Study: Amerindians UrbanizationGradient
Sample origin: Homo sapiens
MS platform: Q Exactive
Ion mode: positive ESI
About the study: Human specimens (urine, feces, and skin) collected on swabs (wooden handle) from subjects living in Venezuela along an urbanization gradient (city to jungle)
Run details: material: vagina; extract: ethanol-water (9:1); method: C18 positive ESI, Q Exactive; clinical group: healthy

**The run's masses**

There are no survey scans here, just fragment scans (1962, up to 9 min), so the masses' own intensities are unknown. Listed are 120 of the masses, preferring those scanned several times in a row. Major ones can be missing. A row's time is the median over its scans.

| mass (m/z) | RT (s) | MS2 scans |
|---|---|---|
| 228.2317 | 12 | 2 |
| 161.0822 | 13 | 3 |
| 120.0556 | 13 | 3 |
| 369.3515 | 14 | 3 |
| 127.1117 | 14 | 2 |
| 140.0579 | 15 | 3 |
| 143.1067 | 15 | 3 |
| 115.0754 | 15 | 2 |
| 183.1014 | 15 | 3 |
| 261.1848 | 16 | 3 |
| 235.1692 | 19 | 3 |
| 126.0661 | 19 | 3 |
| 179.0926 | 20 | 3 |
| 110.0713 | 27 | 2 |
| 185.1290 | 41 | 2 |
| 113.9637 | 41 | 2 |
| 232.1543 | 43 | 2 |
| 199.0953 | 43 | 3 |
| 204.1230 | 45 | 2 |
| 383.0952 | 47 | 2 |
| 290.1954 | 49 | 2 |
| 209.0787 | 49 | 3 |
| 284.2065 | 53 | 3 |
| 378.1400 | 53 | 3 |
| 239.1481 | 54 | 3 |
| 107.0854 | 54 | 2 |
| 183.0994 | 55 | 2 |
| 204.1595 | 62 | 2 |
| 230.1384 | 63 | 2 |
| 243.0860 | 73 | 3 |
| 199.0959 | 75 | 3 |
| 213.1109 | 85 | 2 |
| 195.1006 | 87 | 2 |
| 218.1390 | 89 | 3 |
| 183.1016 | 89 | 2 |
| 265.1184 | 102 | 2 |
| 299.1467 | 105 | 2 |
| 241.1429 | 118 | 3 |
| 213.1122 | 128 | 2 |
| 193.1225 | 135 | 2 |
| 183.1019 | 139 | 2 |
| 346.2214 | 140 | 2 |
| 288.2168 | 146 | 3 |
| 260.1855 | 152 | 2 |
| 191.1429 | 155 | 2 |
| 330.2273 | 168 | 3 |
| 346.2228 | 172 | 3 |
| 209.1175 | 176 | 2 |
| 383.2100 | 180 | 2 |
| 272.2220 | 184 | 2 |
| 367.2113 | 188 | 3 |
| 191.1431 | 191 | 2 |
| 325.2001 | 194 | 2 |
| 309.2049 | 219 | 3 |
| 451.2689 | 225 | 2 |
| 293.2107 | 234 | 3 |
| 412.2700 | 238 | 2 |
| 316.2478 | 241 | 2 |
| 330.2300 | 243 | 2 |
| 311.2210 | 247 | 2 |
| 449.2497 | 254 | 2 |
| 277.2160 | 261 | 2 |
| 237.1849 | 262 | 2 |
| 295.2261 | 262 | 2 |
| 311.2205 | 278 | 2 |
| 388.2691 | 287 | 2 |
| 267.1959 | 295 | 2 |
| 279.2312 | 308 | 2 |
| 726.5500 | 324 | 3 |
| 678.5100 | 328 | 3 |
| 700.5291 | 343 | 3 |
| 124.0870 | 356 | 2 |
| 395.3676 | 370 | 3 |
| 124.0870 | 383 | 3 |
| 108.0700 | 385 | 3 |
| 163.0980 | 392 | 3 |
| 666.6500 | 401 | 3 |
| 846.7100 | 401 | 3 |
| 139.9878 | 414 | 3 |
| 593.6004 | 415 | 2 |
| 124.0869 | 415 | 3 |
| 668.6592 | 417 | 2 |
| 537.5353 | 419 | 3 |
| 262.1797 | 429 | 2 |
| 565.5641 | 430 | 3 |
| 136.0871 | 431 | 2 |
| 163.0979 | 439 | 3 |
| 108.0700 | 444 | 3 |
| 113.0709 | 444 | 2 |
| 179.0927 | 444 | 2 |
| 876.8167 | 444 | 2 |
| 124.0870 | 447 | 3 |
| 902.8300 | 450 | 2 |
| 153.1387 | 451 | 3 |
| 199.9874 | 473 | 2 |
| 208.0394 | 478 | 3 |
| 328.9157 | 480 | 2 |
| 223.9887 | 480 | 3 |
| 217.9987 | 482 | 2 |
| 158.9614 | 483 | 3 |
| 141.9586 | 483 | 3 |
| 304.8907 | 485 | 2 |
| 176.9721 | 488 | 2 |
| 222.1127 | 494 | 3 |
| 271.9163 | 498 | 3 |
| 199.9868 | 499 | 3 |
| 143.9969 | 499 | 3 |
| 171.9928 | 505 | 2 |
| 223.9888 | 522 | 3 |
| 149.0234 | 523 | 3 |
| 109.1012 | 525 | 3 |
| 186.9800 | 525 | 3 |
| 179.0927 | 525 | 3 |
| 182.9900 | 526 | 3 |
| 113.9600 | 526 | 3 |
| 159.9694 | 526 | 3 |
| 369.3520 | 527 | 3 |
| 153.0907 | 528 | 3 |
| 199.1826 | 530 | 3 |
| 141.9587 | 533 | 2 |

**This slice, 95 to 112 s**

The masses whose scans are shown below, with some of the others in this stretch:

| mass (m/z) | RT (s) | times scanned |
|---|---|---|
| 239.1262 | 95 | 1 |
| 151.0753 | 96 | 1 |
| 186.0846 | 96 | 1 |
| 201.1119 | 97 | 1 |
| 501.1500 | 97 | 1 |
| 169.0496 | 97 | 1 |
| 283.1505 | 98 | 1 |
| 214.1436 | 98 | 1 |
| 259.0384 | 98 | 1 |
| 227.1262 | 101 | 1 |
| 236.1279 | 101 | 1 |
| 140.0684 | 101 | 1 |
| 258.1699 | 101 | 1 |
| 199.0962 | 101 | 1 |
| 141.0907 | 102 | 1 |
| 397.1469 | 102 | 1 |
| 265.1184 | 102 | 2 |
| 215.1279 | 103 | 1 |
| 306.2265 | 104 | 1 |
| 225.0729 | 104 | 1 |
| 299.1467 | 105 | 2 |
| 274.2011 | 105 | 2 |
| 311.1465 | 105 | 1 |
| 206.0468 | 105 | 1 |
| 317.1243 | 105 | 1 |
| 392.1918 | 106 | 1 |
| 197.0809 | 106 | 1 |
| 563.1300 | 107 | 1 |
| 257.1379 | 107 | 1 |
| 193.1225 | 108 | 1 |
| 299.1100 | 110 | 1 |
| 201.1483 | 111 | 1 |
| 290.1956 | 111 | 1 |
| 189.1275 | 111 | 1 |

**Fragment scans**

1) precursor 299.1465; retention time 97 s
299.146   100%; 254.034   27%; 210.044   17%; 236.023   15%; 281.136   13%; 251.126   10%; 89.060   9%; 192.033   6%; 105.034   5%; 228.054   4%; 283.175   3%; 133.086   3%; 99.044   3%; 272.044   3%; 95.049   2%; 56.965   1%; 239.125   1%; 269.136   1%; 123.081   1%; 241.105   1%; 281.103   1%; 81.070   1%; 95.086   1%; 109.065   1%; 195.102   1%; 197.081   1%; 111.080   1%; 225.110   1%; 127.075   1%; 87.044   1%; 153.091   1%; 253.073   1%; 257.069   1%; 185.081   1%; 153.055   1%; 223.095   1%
The ion is C13H24NaO6+. A better scan would help confirm this.

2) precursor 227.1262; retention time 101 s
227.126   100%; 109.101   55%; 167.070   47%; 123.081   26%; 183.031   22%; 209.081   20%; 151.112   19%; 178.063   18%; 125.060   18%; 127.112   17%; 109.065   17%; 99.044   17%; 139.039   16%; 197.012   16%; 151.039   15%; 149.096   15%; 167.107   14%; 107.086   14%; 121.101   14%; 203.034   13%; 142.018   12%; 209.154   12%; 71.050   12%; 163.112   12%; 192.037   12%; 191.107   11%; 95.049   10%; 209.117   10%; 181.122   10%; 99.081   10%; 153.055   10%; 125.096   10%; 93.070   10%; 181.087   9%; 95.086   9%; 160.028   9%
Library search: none. No confident formula. Precursor loses CH2O2 to 181.122. Small ions: 153.055 C8H9O3+, 151.112 C10H15O+, 149.096 C10H13O+, 139.039 C7H7O3+, 127.112 C8H15O+, 109.101 C8H13+, 107.086 C8H11+, 99.081 C6H11O+, 99.044 C5H7O2+, 95.086 C7H11+, 95.049 C6H7O+, 93.070 C7H9+, 71.050 C4H7O+.

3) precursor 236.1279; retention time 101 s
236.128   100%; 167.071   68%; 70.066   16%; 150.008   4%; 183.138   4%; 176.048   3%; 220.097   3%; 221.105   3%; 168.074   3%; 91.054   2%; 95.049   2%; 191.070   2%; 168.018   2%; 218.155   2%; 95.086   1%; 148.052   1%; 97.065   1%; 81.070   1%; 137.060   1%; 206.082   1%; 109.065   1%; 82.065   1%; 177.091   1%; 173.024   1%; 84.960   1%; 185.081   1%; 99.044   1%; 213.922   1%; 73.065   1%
The ion is C13H18NO3+.
Peak assignments: 236.128: C13H18NO3+ (precursor) | 220.097: C12H14NO3+ (CH4 lost) | 167.071: C9H11O3+ (C4H7N lost) | 70.066: C4H8N+

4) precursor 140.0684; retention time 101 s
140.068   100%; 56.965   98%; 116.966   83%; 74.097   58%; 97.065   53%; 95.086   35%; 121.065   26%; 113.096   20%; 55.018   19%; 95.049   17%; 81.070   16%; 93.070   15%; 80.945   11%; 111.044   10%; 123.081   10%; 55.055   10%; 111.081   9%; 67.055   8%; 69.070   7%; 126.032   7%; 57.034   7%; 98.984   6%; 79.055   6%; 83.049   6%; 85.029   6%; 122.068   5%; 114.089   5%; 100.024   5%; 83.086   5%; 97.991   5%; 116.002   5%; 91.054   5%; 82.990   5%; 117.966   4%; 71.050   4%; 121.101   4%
Tentative composition C5H11NNaO2+. This spectrum alone may not be enough to confirm it. Much of the strong signal is not assigned to this ion.

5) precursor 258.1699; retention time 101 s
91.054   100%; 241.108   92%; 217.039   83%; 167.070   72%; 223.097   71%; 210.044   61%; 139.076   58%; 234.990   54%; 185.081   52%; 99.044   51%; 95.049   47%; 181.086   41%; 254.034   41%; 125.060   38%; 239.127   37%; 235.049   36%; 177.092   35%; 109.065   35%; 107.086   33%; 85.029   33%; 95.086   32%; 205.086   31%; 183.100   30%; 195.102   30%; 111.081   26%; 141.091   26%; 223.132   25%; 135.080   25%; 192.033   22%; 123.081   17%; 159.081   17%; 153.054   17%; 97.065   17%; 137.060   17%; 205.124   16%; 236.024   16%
Likely formula C13H20O4 ([M+NH4]+, ion C13H24NO4+).
Peak assignments: 195.102: C11H15O3+ | 185.081: C9H13O4+ (C4H11N lost) | 181.086: C10H13O3+ | 177.092: C11H13O2+ | 159.081: C11H11O+ | 141.091: C8H13O2+ | 139.076: C8H11O2+ | 137.060: C8H9O2+ | 135.080: C9H11O+ | 125.060: C7H9O2+ | 111.081: C7H11O+ | 109.065: C7H9O+ | 107.086: C8H11+ | 99.044: C5H7O2+ | 97.065: C6H9O+ | 95.086: C7H11+ | 95.049: C6H7O+ | 91.054: C7H7+ | 85.029: C4H5O2+

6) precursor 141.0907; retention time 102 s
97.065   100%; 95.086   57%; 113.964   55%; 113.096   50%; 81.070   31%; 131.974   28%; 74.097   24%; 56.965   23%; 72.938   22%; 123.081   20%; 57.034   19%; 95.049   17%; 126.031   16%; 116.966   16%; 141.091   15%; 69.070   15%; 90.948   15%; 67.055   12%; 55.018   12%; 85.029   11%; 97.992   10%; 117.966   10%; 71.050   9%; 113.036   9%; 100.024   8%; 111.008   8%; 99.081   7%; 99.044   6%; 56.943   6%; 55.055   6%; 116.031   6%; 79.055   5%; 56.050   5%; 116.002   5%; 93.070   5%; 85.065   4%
Likely formula C8H12O2 ([M+H]+, ion C8H13O2+).
Peak assignments: 141.091: C8H13O2+ (precursor) | 113.096: C7H13O+ (CO lost) | 99.081: C6H11O+ (C2H2O lost) | 99.044: C5H7O2+ (C3H6 lost) | 97.065: C6H9O+ (C2H4O lost) | 95.086: C7H11+ (CH2O2 lost) | 95.049: C6H7O+ (C2H6O lost) | 93.070: C7H9+ (CH4O2 lost) | 85.065: C5H9O+ (C3H4O lost) | 85.029: C4H5O2+ (C4H8 lost) | 81.070: C6H9+ (C2H4O2 lost) | 79.055: C6H7+ (C2H6O2 lost) | 71.050: C4H7O+ (C4H6O lost) | 69.070: C5H9+ (C3H4O2 lost) | 67.055: C5H7+ (C3H6O2 lost) | 57.034: C3H5O+ (C5H8O lost) | 55.055: C4H7+ (C4H6O2 lost) | 55.018: C3H3O+ (C5H10O lost)

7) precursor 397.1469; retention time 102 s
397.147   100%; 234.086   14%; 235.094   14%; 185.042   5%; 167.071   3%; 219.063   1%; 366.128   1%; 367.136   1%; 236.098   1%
Tentatively Dihydrosyringin, COc1cc(CCCO)cc(OC)c1OC1OC(CO)C(O)C(O)C1O or a related isomer (C17H26O9, [M+Na]+).
Peak assignments: 397.147: C17H26NaO9+ (precursor) | 367.136: C16H24NaO8+ (CH2O lost) | 235.094: C11H16NaO4+ | 234.086: C11H15NaO4+• | 219.063: C10H12NaO4+ | 185.042: C6H10NaO5+ | 167.071: C9H11O3+

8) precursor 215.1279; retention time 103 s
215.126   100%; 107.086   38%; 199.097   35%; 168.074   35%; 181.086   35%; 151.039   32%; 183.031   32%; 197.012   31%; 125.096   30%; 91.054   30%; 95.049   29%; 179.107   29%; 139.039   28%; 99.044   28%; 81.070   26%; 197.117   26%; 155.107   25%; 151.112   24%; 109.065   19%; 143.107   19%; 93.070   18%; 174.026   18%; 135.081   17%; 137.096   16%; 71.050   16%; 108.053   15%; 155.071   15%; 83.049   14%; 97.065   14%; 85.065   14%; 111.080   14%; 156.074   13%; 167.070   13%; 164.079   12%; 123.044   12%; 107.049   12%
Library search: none. No confident formula. Precursor loses H2O to 197.117, 2 H2O to 179.107, C2H4O2 to 155.107, CH2O2 + H2O to 151.112. Small ions: 155.107 C9H15O2+, 155.071 C8H11O3+, 151.112 C10H15O+, 143.107 C8H15O2+, 137.096 C9H13O+, 109.065 C7H9O+, 107.086 C8H11+, 99.044 C5H7O2+, 97.065 C6H9O+, 95.049 C6H7O+, 93.070 C7H9+, 85.065 C5H9O+, 83.049 C5H7O+, 81.070 C6H9+, 71.050 C4H7O+.

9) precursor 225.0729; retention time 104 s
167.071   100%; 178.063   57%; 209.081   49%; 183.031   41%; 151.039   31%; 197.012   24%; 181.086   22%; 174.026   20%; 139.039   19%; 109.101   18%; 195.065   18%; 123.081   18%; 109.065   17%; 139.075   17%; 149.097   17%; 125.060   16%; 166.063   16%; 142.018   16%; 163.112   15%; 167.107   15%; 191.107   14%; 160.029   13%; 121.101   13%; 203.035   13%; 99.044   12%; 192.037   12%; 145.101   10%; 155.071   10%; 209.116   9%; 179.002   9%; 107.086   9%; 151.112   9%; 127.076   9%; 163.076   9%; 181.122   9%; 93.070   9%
Tentative composition C9H14NaO5+. A better scan would help confirm this.

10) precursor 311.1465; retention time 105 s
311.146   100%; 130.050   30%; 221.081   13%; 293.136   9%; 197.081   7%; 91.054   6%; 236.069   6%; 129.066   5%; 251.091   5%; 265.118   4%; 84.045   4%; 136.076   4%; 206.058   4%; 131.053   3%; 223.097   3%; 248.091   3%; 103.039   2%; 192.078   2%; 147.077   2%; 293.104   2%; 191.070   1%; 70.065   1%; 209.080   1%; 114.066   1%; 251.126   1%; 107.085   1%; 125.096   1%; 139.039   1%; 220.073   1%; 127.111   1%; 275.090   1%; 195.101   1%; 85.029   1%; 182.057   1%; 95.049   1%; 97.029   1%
Tentative composition C14H24NaO6+. This ion alone may not settle the call.

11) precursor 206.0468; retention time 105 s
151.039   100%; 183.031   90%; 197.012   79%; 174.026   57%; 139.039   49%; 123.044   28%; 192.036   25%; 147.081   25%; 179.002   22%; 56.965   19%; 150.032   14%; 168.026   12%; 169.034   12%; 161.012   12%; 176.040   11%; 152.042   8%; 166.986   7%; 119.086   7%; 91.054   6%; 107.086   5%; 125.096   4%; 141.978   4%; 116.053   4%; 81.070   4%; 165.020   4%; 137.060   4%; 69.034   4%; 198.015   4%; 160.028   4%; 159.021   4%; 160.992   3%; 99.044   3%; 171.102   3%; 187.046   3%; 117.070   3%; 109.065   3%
Probably not a sample metabolite as such: calcium adduct ion, CaC7H13NO2Na+.

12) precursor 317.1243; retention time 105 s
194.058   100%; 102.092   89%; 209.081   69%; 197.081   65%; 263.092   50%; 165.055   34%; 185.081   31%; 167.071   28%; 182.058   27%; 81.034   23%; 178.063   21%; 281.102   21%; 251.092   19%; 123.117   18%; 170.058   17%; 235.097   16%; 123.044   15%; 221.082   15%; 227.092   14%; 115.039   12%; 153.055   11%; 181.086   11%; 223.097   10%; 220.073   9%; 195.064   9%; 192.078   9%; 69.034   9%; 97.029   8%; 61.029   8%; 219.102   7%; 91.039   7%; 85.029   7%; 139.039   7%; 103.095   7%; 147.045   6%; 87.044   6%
Likely formula C14H20O8 ([M+H]+, ion C14H21O8+).
Peak assignments: 281.102: C14H17O6+ (2 H2O lost) | 263.092: C14H15O5+ (3 H2O lost) | 251.092: C13H15O5+ | 235.097: C13H15O4+ | 227.092: C11H15O5+ (C3H6O3 lost) | 223.097: C12H15O4+ (C2H6O4 lost) | 221.082: C12H13O4+ | 219.102: C13H15O3+ | 209.081: C11H13O4+ | 197.081: C10H13O4+ | 194.058: C10H10O4+• | 185.081: C9H13O4+ | 182.058: C9H10O4+• | 181.086: C10H13O3+ | 178.063: C10H10O3+• | 170.058: C8H10O4+• | 167.071: C9H11O3+ | 165.055: C9H9O3+ | 153.055: C8H9O3+ | 147.045: C9H7O2+ | 139.039: C7H7O3+ | 123.117: C9H15+ | 123.044: C7H7O2+ | 115.039: C5H7O3+ | 97.029: C5H5O2+ | 91.039: C3H7O3+ | 87.044: C4H7O2+ | 85.029: C4H5O2+ | 81.034: C5H5O+ | 69.034: C4H5O+ | 61.029: C2H5O2+

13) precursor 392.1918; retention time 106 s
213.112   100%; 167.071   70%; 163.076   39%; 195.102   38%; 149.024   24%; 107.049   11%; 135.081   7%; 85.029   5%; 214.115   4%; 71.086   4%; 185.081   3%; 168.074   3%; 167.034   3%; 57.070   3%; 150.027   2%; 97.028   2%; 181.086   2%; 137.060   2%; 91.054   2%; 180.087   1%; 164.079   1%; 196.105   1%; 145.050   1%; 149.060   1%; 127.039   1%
Elutes with scan 7, and the two masses fit one molecule, C17H26O9, as [M+Na]+ there and [M+NH4]+ here. Tentatively Dihydrosyringin, COc1cc(CCCO)cc(OC)c1OC1OC(CO)C(O)C(O)C1O or a related isomer (C17H26O9, [M+NH4]+). Class: Organooxygen compounds.
Peak assignments: 213.112: C11H17O4+ | 195.102: C11H15O3+ | 167.071: C9H11O3+ | 163.076: C10H11O2+ | 149.024: C8H5O3+ | 135.081: C9H11O+ | 107.049: C7H7O+ | 85.029: C4H5O2+

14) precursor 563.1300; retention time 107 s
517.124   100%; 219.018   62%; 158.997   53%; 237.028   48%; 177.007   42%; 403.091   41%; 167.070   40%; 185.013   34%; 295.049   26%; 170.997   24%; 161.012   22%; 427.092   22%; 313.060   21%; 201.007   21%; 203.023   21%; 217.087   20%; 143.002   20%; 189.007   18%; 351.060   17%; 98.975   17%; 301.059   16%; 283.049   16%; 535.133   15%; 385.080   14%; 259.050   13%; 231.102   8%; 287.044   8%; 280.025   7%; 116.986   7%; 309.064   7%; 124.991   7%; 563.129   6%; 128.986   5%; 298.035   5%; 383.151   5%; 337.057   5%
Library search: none. Candidate ion formulas, none certain: C19H33O15P2+, score 0.17. Precursor loses CH2O2 to 517.124.

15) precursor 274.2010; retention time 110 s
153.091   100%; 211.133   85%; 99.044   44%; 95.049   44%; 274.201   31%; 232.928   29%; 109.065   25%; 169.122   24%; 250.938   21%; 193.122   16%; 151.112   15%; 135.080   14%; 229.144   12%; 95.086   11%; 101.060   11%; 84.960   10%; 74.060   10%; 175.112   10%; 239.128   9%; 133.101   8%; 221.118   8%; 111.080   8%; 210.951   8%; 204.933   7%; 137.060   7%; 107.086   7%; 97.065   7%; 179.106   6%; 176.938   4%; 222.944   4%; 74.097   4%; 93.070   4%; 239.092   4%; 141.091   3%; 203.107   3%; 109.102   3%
The ion is C14H28NO4+. A better scan would help confirm this.
Peak assignments: 274.201: C14H28NO4+ (precursor) | 229.144: C12H21O4+ (C2H7N lost) | 211.133: C12H19O3+ | 193.122: C12H17O2+ | 179.106: C11H15O2+ | 175.112: C12H15O+ | 169.122: C10H17O2+ | 137.060: C8H9O2+ | 135.080: C9H11O+ | 133.101: C10H13+ | 111.080: C7H11O+ | 109.065: C7H9O+ | 107.086: C8H11+ | 101.060: C5H9O2+ | 99.044: C5H7O2+ | 97.065: C6H9O+ | 95.086: C7H11+ | 95.049: C6H7O+

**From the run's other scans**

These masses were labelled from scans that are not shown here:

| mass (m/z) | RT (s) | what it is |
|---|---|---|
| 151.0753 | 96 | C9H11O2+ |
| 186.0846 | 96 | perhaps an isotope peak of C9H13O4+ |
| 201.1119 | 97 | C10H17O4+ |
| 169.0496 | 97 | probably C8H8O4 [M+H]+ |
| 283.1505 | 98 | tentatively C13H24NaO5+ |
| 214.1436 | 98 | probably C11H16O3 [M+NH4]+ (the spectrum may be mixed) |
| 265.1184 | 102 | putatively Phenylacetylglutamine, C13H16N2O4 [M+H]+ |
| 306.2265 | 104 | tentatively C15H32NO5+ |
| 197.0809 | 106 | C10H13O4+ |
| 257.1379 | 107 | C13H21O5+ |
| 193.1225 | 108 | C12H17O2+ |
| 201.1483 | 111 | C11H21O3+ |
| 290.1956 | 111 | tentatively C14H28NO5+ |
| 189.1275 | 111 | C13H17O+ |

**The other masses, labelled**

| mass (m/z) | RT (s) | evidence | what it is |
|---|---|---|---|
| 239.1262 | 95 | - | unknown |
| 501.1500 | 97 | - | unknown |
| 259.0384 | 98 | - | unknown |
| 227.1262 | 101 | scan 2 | unknown |
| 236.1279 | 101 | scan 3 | C13H18NO3+ |
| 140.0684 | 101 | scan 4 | tentatively C5H11NNaO2+ (the spectrum may be mixed) |
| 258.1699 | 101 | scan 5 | probably C13H20O4 [M+NH4]+ |
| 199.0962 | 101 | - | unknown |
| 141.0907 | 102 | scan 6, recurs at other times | probably C8H12O2 [M+H]+ (perhaps background, or a peak's tail) |
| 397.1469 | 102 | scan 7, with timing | probably [M+Na]+ of the molecule that gives 392.1918 (tentatively Dihydrosyringin or an isomer) |
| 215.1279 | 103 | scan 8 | unknown |
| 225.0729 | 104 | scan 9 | tentatively C9H14NaO5+ |
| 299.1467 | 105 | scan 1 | probably C13H24NaO6+ |
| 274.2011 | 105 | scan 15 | probably C14H28NO4+ |
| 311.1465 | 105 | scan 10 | tentatively C14H24NaO6+ |
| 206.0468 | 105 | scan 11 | probably a calcium adduct ion |
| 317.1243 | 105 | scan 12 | probably C14H20O8 [M+H]+ |
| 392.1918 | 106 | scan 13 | tentatively Dihydrosyringin or an isomer, C17H26O9 [M+NH4]+ |
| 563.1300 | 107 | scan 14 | unknown |
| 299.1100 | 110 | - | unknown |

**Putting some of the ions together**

- At 106 s, 2 masses probably come from one molecule, tentatively Dihydrosyringin or an isomer (C17H26O9): 392.1918 [M+NH4]+ and 397.1469 [M+Na]+.